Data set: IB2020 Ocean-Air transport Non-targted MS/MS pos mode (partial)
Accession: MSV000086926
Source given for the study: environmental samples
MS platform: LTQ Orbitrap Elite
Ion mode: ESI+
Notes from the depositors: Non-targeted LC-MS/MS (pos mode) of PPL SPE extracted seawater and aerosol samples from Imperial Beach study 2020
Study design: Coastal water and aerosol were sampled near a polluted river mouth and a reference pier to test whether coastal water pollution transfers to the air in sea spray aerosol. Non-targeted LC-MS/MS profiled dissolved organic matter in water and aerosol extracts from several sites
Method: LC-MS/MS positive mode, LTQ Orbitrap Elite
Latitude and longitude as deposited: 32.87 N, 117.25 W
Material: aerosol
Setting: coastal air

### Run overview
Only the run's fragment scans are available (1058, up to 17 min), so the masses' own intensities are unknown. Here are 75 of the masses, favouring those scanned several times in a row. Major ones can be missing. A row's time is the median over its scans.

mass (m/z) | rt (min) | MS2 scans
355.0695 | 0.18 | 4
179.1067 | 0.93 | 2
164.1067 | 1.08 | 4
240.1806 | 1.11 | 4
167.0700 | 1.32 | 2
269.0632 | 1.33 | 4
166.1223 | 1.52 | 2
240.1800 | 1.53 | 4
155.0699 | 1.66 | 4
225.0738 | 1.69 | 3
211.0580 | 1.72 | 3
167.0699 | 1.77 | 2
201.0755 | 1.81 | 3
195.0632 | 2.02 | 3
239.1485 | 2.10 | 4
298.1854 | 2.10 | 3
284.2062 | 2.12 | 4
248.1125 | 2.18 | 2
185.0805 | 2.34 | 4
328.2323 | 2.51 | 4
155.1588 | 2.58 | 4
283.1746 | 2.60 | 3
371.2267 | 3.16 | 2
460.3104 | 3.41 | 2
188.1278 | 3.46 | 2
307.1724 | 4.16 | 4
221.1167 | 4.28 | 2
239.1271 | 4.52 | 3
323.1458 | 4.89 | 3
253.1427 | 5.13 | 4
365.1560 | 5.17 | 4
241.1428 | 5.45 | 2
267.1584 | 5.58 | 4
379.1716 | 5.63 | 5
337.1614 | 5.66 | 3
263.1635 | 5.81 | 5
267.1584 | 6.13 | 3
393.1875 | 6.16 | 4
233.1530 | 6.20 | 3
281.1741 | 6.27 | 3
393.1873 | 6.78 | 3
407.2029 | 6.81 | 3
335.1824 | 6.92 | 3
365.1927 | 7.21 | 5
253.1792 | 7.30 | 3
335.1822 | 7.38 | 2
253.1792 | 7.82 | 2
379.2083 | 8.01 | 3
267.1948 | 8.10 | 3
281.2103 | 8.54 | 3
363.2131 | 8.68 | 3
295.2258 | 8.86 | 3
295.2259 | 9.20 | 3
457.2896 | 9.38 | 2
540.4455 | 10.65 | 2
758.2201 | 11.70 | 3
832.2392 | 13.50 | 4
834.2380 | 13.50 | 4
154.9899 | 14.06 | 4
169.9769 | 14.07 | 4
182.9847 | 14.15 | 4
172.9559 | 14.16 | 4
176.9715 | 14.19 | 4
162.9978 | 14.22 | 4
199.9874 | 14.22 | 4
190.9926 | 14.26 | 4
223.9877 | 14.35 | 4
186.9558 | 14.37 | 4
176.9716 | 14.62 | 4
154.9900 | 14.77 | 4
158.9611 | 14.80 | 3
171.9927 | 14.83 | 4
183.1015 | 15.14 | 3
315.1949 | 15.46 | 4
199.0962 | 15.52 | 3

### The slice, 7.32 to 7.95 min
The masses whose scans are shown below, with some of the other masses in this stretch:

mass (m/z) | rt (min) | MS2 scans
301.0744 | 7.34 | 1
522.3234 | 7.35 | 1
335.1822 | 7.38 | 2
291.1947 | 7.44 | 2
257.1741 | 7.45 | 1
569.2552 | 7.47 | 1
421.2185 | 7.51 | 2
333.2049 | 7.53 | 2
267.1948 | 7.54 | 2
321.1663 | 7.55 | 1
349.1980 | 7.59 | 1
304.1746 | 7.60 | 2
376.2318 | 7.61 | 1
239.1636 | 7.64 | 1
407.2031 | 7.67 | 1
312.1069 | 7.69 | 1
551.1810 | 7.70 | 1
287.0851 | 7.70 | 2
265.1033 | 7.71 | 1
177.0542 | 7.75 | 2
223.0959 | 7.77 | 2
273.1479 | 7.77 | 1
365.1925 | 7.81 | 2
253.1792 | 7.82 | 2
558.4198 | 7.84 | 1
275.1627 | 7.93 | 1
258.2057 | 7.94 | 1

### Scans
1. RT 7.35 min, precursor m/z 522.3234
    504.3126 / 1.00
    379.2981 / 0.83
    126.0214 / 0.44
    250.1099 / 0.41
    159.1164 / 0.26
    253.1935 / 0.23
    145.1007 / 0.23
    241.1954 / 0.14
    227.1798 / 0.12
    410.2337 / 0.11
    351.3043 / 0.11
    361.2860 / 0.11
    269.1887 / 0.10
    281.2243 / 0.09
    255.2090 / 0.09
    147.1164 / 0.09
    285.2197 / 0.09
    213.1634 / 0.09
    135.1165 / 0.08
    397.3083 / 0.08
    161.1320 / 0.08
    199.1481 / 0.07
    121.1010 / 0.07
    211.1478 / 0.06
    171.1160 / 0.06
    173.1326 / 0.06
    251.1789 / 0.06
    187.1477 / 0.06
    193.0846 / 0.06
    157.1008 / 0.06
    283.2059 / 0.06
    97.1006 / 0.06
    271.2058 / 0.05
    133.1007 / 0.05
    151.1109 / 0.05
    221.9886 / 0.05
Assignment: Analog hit: Taurocholic acid | CC(CCC(=O)NCCS(=O)(=O)O)C1CCC2C3C(O)CC4CC(O)CCC4(C)C3CC(O)C12C | [M+H-2H2O]+ | delta +42.0470 | +C3H6. Ion formula C29H48NO5S+. The scaffold is a hypothesis.
Peaks:
- m/z 121.1010 C9H13+
- m/z 126.0214 C2H8NO3S+
- m/z 133.1007 C10H13+
- m/z 145.1007 C11H13+
- m/z 147.1164 C11H15+
- m/z 157.1008 C12H13+
- m/z 159.1164 C12H15+
- m/z 161.1320 C12H17+
- m/z 171.1160 C13H15+
- m/z 173.1326 C13H17+
- m/z 187.1477 C14H19+
- m/z 199.1481 C15H19+
- m/z 211.1478 C16H19+
- m/z 213.1634 C16H21+
- m/z 250.1099 C10H20NO4S+
- m/z 251.1789 C19H23+
- m/z 253.1935 C19H25+
- m/z 255.2090 C19H27+
- m/z 269.1887 C19H25O+
- m/z 285.2197 C20H29O+
- m/z 379.2981 C27H39O+
- m/z 410.2337 C22H36NO4S+ (loss of C7H12O)
- m/z 504.3126 C29H46NO4S+ (loss of H2O)

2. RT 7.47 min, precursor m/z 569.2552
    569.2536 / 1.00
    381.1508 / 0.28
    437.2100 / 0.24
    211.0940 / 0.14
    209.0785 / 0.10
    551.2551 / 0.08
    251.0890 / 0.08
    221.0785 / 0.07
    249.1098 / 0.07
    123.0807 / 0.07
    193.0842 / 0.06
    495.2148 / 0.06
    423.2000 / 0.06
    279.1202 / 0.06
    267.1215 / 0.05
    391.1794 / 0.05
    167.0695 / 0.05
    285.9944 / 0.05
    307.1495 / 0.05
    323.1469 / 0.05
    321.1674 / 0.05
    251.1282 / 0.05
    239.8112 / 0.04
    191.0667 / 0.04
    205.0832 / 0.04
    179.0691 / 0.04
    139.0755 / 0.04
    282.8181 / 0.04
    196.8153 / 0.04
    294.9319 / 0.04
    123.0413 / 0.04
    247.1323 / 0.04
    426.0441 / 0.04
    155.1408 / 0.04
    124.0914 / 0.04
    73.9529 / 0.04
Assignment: Best ion formula, uncertain: C26H42NaO12+.
Peaks:
- m/z 123.0413 C5H8NaO2+
- m/z 123.0807 C8H11O+
- m/z 139.0755 C8H11O2+
- m/z 167.0695 C9H11O3+
- m/z 179.0691 C10H11O3+
- m/z 191.0667 C9H12NaO3+
- m/z 193.0842 C11H13O3+
- m/z 205.0832 C10H14NaO3+
- m/z 209.0785 C9H14NaO4+
- m/z 211.0940 C9H16NaO4+
- m/z 221.0785 C10H14NaO4+
- m/z 247.1323 C15H19O3+
- m/z 249.1098 C12H18NaO4+
- m/z 251.0890 C11H16NaO5+
- m/z 267.1215 C14H19O5+
- m/z 279.1202 C13H20NaO5+
- m/z 285.9944 C10H6O10+•
- m/z 307.1495 C15H24NaO5+
- m/z 323.1469 C17H23O6+
- m/z 381.1508 C17H26NaO8+ (loss of C9H16O4)
- m/z 391.1794 C14H31O12+ (loss of C12H11Na)
- m/z 423.2000 C22H31O8+
- m/z 569.2536 C26H42NaO12+ (precursor)

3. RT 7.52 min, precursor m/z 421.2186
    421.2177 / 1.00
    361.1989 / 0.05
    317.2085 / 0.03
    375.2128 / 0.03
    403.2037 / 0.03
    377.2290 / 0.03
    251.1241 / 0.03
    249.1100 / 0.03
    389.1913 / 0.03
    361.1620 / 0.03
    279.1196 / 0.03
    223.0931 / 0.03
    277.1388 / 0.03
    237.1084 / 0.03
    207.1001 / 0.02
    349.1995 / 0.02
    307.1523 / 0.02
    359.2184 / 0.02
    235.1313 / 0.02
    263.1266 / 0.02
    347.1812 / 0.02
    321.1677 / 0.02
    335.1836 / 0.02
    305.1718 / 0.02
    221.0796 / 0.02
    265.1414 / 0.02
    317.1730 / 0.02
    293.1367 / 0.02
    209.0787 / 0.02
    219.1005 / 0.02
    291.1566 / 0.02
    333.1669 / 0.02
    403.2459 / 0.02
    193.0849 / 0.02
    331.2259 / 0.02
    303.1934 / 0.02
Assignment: Best ion formula, uncertain: C21H34NaO7+. This scan alone may not settle the call.
Peaks:
- m/z 193.0849 C11H13O3+
- m/z 207.1001 C12H15O3+
- m/z 219.1005 C13H15O3+
- m/z 221.0796 C12H13O4+
- m/z 223.0931 C10H16NaO4+ (loss of C11H18O3)
- m/z 235.1313 C14H19O3+ (loss of C7H15NaO4)
- m/z 237.1084 C11H18NaO4+ (loss of C10H16O3)
- m/z 251.1241 C12H20NaO4+ (loss of C9H14O3)
- m/z 263.1266 C15H19O4+
- m/z 279.1196 C13H20NaO5+ (loss of C8H14O2)
- m/z 291.1566 C15H24NaO4+ (loss of C6H10O3)
- m/z 293.1367 C16H21O5+
- m/z 303.1934 C19H27O3+
- m/z 305.1718 C16H26NaO4+ (loss of C5H8O3)
- m/z 307.1523 C17H23O5+
- m/z 317.1730 C19H25O4+
- m/z 317.2085 C18H30NaO3+ (loss of C3H4O4)
- m/z 321.1677 C18H25O5+
- m/z 333.1669 C17H26NaO5+ (loss of C4H8O2)
- m/z 335.1836 C19H27O5+
- m/z 347.1812 C18H28NaO5+ (loss of C3H6O2)
- m/z 349.1995 C20H29O5+
- m/z 359.2184 C20H32NaO4+ (loss of CH2O3)
- m/z 361.1989 C21H29O5+
- m/z 375.2128 C20H32NaO5+ (loss of CH2O2)
- m/z 377.2290 C20H34NaO5+ (loss of CO2)
- m/z 389.1913 C20H30NaO6+ (loss of CH4O)
- m/z 421.2177 C21H34NaO7+ (precursor)

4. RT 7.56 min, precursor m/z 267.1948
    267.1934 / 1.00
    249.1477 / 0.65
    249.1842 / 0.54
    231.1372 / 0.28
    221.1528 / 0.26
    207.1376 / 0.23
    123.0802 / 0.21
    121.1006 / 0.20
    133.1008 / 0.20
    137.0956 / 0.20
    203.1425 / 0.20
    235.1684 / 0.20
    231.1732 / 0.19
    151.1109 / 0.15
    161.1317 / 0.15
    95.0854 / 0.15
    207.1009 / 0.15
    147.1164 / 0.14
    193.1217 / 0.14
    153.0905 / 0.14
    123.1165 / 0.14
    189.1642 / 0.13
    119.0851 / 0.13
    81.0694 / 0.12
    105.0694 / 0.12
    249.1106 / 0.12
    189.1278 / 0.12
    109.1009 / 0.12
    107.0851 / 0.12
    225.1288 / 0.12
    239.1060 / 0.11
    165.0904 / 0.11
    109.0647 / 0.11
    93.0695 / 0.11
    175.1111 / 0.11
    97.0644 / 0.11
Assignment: Composition C16H27O3+; not identified further.
Peaks:
- m/z 81.0694 C6H9+ (loss of C10H18O3)
- m/z 93.0695 C7H9+ (loss of C9H18O3)
- m/z 95.0854 C7H11+ (loss of C9H16O3)
- m/z 97.0644 C6H9O+ (loss of C10H18O2)
- m/z 105.0694 C8H9+ (loss of C8H18O3)
- m/z 107.0851 C8H11+ (loss of C8H16O3)
- m/z 109.0647 C7H9O+ (loss of C9H18O2)
- m/z 109.1009 C8H13+ (loss of C8H14O3)
- m/z 119.0851 C9H11+ (loss of C7H16O3)
- m/z 121.1006 C9H13+ (loss of C7H14O3)
- m/z 123.0802 C8H11O+ (loss of C8H16O2)
- m/z 123.1165 C9H15+ (loss of C7H12O3)
- m/z 133.1008 C10H13+ (loss of C6H14O3)
- m/z 137.0956 C9H13O+ (loss of C7H14O2)
- m/z 147.1164 C11H15+ (loss of C5H12O3)
- m/z 151.1109 C10H15O+ (loss of C6H12O2)
- m/z 153.0905 C9H13O2+ (loss of C7H14O)
- m/z 161.1317 C12H17+ (loss of C4H10O3)
- m/z 165.0904 C10H13O2+ (loss of C6H14O)
- m/z 193.1217 C12H17O2+ (loss of C4H10O)
- m/z 203.1425 C14H19O+
- m/z 207.1376 C13H19O2+ (loss of C3H8O)
- m/z 221.1528 C14H21O2+ (loss of C2H6O)
- m/z 231.1732 C16H23O+ (loss of 2 H2O)
- m/z 235.1684 C15H23O2+ (loss of CH4O)
- m/z 249.1842 C16H25O2+ (loss of H2O)
- m/z 267.1934 C16H27O3+ (precursor)

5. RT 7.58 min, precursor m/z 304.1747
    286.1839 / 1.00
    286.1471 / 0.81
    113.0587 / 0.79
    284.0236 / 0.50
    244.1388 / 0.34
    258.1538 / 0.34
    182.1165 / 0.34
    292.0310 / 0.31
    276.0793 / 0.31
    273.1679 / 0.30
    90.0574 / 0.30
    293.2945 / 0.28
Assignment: Composition C14H26NO6+; not identified further. This scan alone may not settle the call.

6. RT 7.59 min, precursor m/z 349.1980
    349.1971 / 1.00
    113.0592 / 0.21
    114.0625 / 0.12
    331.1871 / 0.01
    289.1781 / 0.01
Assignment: C18H30NaO5+; most likely C18H30O5 as [M+Na]+. No structure assigned.
Peaks:
- m/z 113.0592 C6H9O2+
- m/z 331.1871 C18H28NaO4+ (loss of H2O)
- m/z 349.1971 C18H30NaO5+ (precursor)

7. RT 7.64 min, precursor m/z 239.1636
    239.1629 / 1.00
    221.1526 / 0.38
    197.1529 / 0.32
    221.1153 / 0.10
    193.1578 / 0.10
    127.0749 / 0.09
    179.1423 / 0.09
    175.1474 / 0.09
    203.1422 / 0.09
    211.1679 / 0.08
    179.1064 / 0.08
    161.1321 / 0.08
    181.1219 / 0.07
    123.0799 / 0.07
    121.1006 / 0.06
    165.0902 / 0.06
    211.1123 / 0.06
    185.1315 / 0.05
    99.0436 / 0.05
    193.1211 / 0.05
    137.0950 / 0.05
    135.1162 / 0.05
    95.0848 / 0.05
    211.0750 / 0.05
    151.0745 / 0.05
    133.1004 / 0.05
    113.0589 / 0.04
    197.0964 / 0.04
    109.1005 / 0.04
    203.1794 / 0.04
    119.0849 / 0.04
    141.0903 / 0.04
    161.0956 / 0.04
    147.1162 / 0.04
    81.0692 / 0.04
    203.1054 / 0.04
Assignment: Composition C14H23O3+; not identified further.
Peaks:
- m/z 81.0692 C6H9+ (loss of C8H14O3)
- m/z 95.0848 C7H11+ (loss of C7H12O3)
- m/z 99.0436 C5H7O2+ (loss of C9H16O)
- m/z 109.1005 C8H13+ (loss of C6H10O3)
- m/z 113.0589 C6H9O2+ (loss of C8H14O)
- m/z 119.0849 C9H11+ (loss of C5H12O3)
- m/z 121.1006 C9H13+ (loss of C5H10O3)
- m/z 123.0799 C8H11O+ (loss of C6H12O2)
- m/z 127.0749 C7H11O2+ (loss of C7H12O)
- m/z 133.1004 C10H13+ (loss of C4H10O3)
- m/z 135.1162 C10H15+ (loss of C4H8O3)
- m/z 137.0950 C9H13O+ (loss of C5H10O2)
- m/z 141.0903 C8H13O2+ (loss of C6H10O)
- m/z 147.1162 C11H15+ (loss of C3H8O3)
- m/z 151.0745 C9H11O2+ (loss of C5H12O)
- m/z 161.0956 C11H13O+
- m/z 161.1321 C12H17+ (loss of C2H6O3)
- m/z 165.0902 C10H13O2+ (loss of C4H10O)
- m/z 175.1474 C13H19+ (loss of CH2O2 + H2O)
- m/z 179.1064 C11H15O2+ (loss of C3H8O)
- m/z 179.1423 C12H19O+ (loss of C2H4O2)
- m/z 181.1219 C11H17O2+ (loss of C3H6O)
- m/z 185.1315 C14H17+ (loss of 3 H2O)
- m/z 193.1211 C12H17O2+ (loss of C2H6O)
- m/z 193.1578 C13H21O+ (loss of CH2O2)
- m/z 197.1529 C12H21O2+ (loss of C2H2O)
- m/z 203.1422 C14H19O+ (loss of 2 H2O)
- m/z 211.1679 C13H23O2+ (loss of CO)
- m/z 221.1526 C14H21O2+ (loss of H2O)
- m/z 239.1629 C14H23O3+ (precursor)

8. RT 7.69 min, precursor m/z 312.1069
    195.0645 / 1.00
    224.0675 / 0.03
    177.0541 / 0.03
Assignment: Composition C14H18NO7+; not identified further.
Peaks:
- m/z 195.0645 C10H11O4+ (loss of C4H7NO3)

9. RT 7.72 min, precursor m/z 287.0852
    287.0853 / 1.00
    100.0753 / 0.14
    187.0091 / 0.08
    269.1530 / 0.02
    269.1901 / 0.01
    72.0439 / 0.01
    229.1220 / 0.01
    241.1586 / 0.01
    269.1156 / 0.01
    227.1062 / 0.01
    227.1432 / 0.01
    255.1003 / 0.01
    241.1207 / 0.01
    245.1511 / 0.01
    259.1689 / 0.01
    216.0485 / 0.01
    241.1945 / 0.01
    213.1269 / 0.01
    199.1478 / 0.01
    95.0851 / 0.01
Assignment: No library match. Formula: undetermined. Small ions: 100.0753 C5H10NO+, 72.0439 C3H6NO+.

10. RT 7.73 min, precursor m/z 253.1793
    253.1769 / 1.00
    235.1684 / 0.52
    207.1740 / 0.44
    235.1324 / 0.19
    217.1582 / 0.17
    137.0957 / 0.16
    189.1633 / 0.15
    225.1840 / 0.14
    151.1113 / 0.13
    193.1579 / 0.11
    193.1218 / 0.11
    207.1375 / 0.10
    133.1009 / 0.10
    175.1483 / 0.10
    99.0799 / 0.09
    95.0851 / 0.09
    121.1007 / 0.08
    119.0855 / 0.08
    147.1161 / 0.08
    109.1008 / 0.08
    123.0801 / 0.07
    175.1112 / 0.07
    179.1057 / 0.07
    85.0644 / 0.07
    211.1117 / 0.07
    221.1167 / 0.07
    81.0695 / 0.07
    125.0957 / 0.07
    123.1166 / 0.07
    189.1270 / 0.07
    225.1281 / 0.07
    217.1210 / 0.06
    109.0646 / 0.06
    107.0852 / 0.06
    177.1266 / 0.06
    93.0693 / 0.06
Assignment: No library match. Formula: undetermined. Neutral losses: H2O to 235.1684, 2 H2O to 217.1582, CH2O2 to 207.1740, CH2O2 + H2O to 189.1633. Small ions: 151.1113 C10H15O+, 147.1161 C11H15+, 137.0957 C9H13O+, 133.1009 C10H13+, 125.0957 C8H13O+, 123.1166 C9H15+, 123.0801 C8H11O+, 121.1007 C9H13+, 119.0855 C9H11+, 109.1008 C8H13+, 109.0646 C7H9O+, 107.0852 C8H11+, 99.0799 C6H11O+, 95.0851 C7H11+, 93.0693 C7H9+, 85.0644 C5H9O+, 81.0695 C6H9+.

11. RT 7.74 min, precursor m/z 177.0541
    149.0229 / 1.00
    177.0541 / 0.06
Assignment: C10H9O3+; most likely C10H8O3 as [M+H]+. No structure assigned.
Possible structures for C10H10O4 [M+H-H2O]+ (probability):
- Monoethyl phthalate, CCOC(=O)c1ccccc1C(=O)O (14%)
- not listed (86%)
Peaks:
- m/z 149.0229 C8H5O3+ (loss of C2H4)
- m/z 177.0541 C10H9O3+ (precursor)

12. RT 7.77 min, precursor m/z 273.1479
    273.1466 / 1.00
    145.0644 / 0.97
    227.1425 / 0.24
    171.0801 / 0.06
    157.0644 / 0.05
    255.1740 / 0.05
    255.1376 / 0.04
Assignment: Composition C17H21O3+; not identified further. Class: Prenol lipids.
Peaks:
- m/z 145.0644 C10H9O+ (loss of C7H12O2)
- m/z 157.0644 C11H9O+ (loss of C6H12O2)
- m/z 171.0801 C12H11O+ (loss of C5H10O2)
- m/z 227.1425 C16H19O+ (loss of CH2O2)
- m/z 273.1466 C17H21O3+ (precursor)

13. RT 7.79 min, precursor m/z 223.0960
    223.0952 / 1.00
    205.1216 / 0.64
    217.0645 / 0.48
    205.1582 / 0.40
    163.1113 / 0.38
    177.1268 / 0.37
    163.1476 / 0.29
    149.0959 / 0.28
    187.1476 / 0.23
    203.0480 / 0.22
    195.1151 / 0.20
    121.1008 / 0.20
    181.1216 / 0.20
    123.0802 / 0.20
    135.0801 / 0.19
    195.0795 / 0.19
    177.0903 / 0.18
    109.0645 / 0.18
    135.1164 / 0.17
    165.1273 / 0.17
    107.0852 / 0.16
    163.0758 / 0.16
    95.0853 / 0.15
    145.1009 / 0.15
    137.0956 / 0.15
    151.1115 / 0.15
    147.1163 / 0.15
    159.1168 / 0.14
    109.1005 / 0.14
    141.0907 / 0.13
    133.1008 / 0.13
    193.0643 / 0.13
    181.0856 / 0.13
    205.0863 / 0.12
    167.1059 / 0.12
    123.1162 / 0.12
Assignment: C12H15O4+; most likely C12H14O4 as [M+H]+. No structure assigned.

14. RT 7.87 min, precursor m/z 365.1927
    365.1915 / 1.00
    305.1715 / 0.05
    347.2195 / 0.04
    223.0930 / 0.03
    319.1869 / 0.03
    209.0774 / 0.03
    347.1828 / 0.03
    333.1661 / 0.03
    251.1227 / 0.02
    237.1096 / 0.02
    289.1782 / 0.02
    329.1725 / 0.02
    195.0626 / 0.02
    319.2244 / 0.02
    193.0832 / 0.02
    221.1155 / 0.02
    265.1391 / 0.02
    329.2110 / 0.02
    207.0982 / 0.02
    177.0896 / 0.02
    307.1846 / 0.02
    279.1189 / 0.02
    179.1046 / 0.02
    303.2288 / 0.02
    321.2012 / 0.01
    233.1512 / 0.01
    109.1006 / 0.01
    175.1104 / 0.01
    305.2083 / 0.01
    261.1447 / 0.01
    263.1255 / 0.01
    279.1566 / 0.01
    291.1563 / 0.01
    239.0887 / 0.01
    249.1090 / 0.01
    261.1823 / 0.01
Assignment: Best ion formula, uncertain: C18H30NaO6+.
Peaks:
- m/z 109.1006 C8H13+
- m/z 175.1104 C12H15O+
- m/z 177.0896 C11H13O2+
- m/z 193.0832 C9H14NaO3+ (loss of C9H16O3)
- m/z 195.0626 C8H12NaO4+ (loss of C10H18O2)
- m/z 207.0982 C10H16NaO3+ (loss of C8H14O3)
- m/z 209.0774 C9H14NaO4+ (loss of C9H16O2)
- m/z 221.1155 C13H17O3+
- m/z 223.0930 C10H16NaO4+ (loss of C8H14O2)
- m/z 233.1512 C13H22NaO2+ (loss of C5H8O4)
- m/z 237.1096 C11H18NaO4+ (loss of C7H12O2)
- m/z 239.0887 C10H16NaO5+ (loss of C8H14O)
- m/z 249.1090 C12H18NaO4+ (loss of C6H12O2)
- m/z 261.1447 C14H22NaO3+ (loss of C4H8O3)
- m/z 261.1823 C15H26NaO2+ (loss of C3H4O4)
- m/z 265.1391 C13H22NaO4+ (loss of C5H8O2)
- m/z 279.1189 C13H20NaO5+ (loss of C5H10O)
- m/z 279.1566 C14H24NaO4+ (loss of C4H6O2)
- m/z 289.1782 C18H25O3+
- m/z 291.1563 C15H24NaO4+ (loss of C3H6O2)
- m/z 305.1715 C16H26NaO4+ (loss of C2H4O2)
- m/z 319.1869 C17H28NaO4+ (loss of CH2O2)
- m/z 333.1661 C17H26NaO5+ (loss of CH4O)
- m/z 365.1915 C18H30NaO6+ (precursor)

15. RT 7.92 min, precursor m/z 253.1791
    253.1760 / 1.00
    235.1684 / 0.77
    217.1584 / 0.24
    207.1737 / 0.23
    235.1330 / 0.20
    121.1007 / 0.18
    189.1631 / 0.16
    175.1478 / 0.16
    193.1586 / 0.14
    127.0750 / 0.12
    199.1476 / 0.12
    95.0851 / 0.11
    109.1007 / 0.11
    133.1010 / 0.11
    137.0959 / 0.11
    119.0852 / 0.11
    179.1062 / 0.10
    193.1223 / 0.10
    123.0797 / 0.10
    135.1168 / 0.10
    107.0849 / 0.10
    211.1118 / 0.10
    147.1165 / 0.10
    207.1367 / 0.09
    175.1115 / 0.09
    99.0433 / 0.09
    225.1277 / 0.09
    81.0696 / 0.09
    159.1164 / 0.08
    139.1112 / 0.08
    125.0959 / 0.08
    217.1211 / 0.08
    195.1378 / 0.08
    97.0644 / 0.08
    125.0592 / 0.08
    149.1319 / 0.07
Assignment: C15H24O3, [M+H]+: 7-methylidene-10-oxo-4-propan-2-ylundec-5-enoic acid or an isomer (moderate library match). C=C(C=CC(CCC(=O)O)C(C)C)CCC(C)=O. Belongs to Lipids and lipid-like molecules > Fatty Acyls.
Peaks:
- m/z 81.0696 C6H9+ (loss of C9H16O3)
- m/z 95.0851 C7H11+ (loss of C8H14O3)
- m/z 97.0644 C6H9O+ (loss of C9H16O2)
- m/z 99.0433 C5H7O2+ (loss of C10H18O)
- m/z 107.0849 C8H11+ (loss of C7H14O3)
- m/z 109.1007 C8H13+ (loss of C7H12O3)
- m/z 119.0852 C9H11+ (loss of C6H14O3)
- m/z 121.1007 C9H13+ (loss of C6H12O3)
- m/z 123.0797 C8H11O+ (loss of C7H14O2)
- m/z 127.0750 C7H11O2+ (loss of C8H14O)
- m/z 133.1010 C10H13+ (loss of C5H12O3)
- m/z 135.1168 C10H15+ (loss of C5H10O3)
- m/z 137.0959 C9H13O+ (loss of C6H12O2)
- m/z 139.1112 C9H15O+ (loss of C6H10O2)
- m/z 147.1165 C11H15+ (loss of C4H10O3)
- m/z 159.1164 C12H15+
- m/z 175.1115 C12H15O+
- m/z 175.1478 C13H19+ (loss of C2H6O3)
- m/z 179.1062 C11H15O2+ (loss of C4H10O)
- m/z 189.1631 C14H21+ (loss of CH2O2 + H2O)
- m/z 193.1586 C13H21O+ (loss of C2H4O2)
- m/z 195.1378 C12H19O2+ (loss of C3H6O)
- m/z 199.1476 C15H19+ (loss of 3 H2O)
- m/z 217.1584 C15H21O+ (loss of 2 H2O)
- m/z 235.1684 C15H23O2+ (loss of H2O)
- m/z 253.1760 C15H25O3+ (precursor)

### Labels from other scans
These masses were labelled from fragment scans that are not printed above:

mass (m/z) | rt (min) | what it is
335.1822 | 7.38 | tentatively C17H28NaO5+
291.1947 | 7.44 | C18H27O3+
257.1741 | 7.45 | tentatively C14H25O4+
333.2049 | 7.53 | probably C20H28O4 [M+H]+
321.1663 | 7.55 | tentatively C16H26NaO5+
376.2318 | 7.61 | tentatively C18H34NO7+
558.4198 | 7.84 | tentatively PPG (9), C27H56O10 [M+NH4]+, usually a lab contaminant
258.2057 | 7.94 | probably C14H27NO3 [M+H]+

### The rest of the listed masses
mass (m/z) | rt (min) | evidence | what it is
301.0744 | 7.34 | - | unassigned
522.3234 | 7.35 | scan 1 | C29H48NO5S+
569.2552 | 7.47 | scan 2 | tentatively C26H42NaO12+
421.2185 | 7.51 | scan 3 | tentatively C21H34NaO7+
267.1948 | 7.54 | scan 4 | C16H27O3+
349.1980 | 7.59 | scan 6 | probably C18H30O5 [M+Na]+
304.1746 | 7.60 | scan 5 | probably C14H26NO6+
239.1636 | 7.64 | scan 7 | C14H23O3+
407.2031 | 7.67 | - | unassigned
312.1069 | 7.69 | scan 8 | C14H18NO7+
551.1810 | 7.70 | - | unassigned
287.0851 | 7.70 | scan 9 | unassigned
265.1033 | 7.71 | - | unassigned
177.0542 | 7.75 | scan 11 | probably C10H8O3 [M+H]+
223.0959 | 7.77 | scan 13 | probably C12H14O4 [M+H]+
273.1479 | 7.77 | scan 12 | C17H21O3+
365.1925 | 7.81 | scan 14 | tentatively C18H30NaO6+
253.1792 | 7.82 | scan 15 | tentatively 7-methylidene-10-oxo-4-propan-2-ylundec-5-enoic acid or an isomer, C15H24O3 [M+H]+
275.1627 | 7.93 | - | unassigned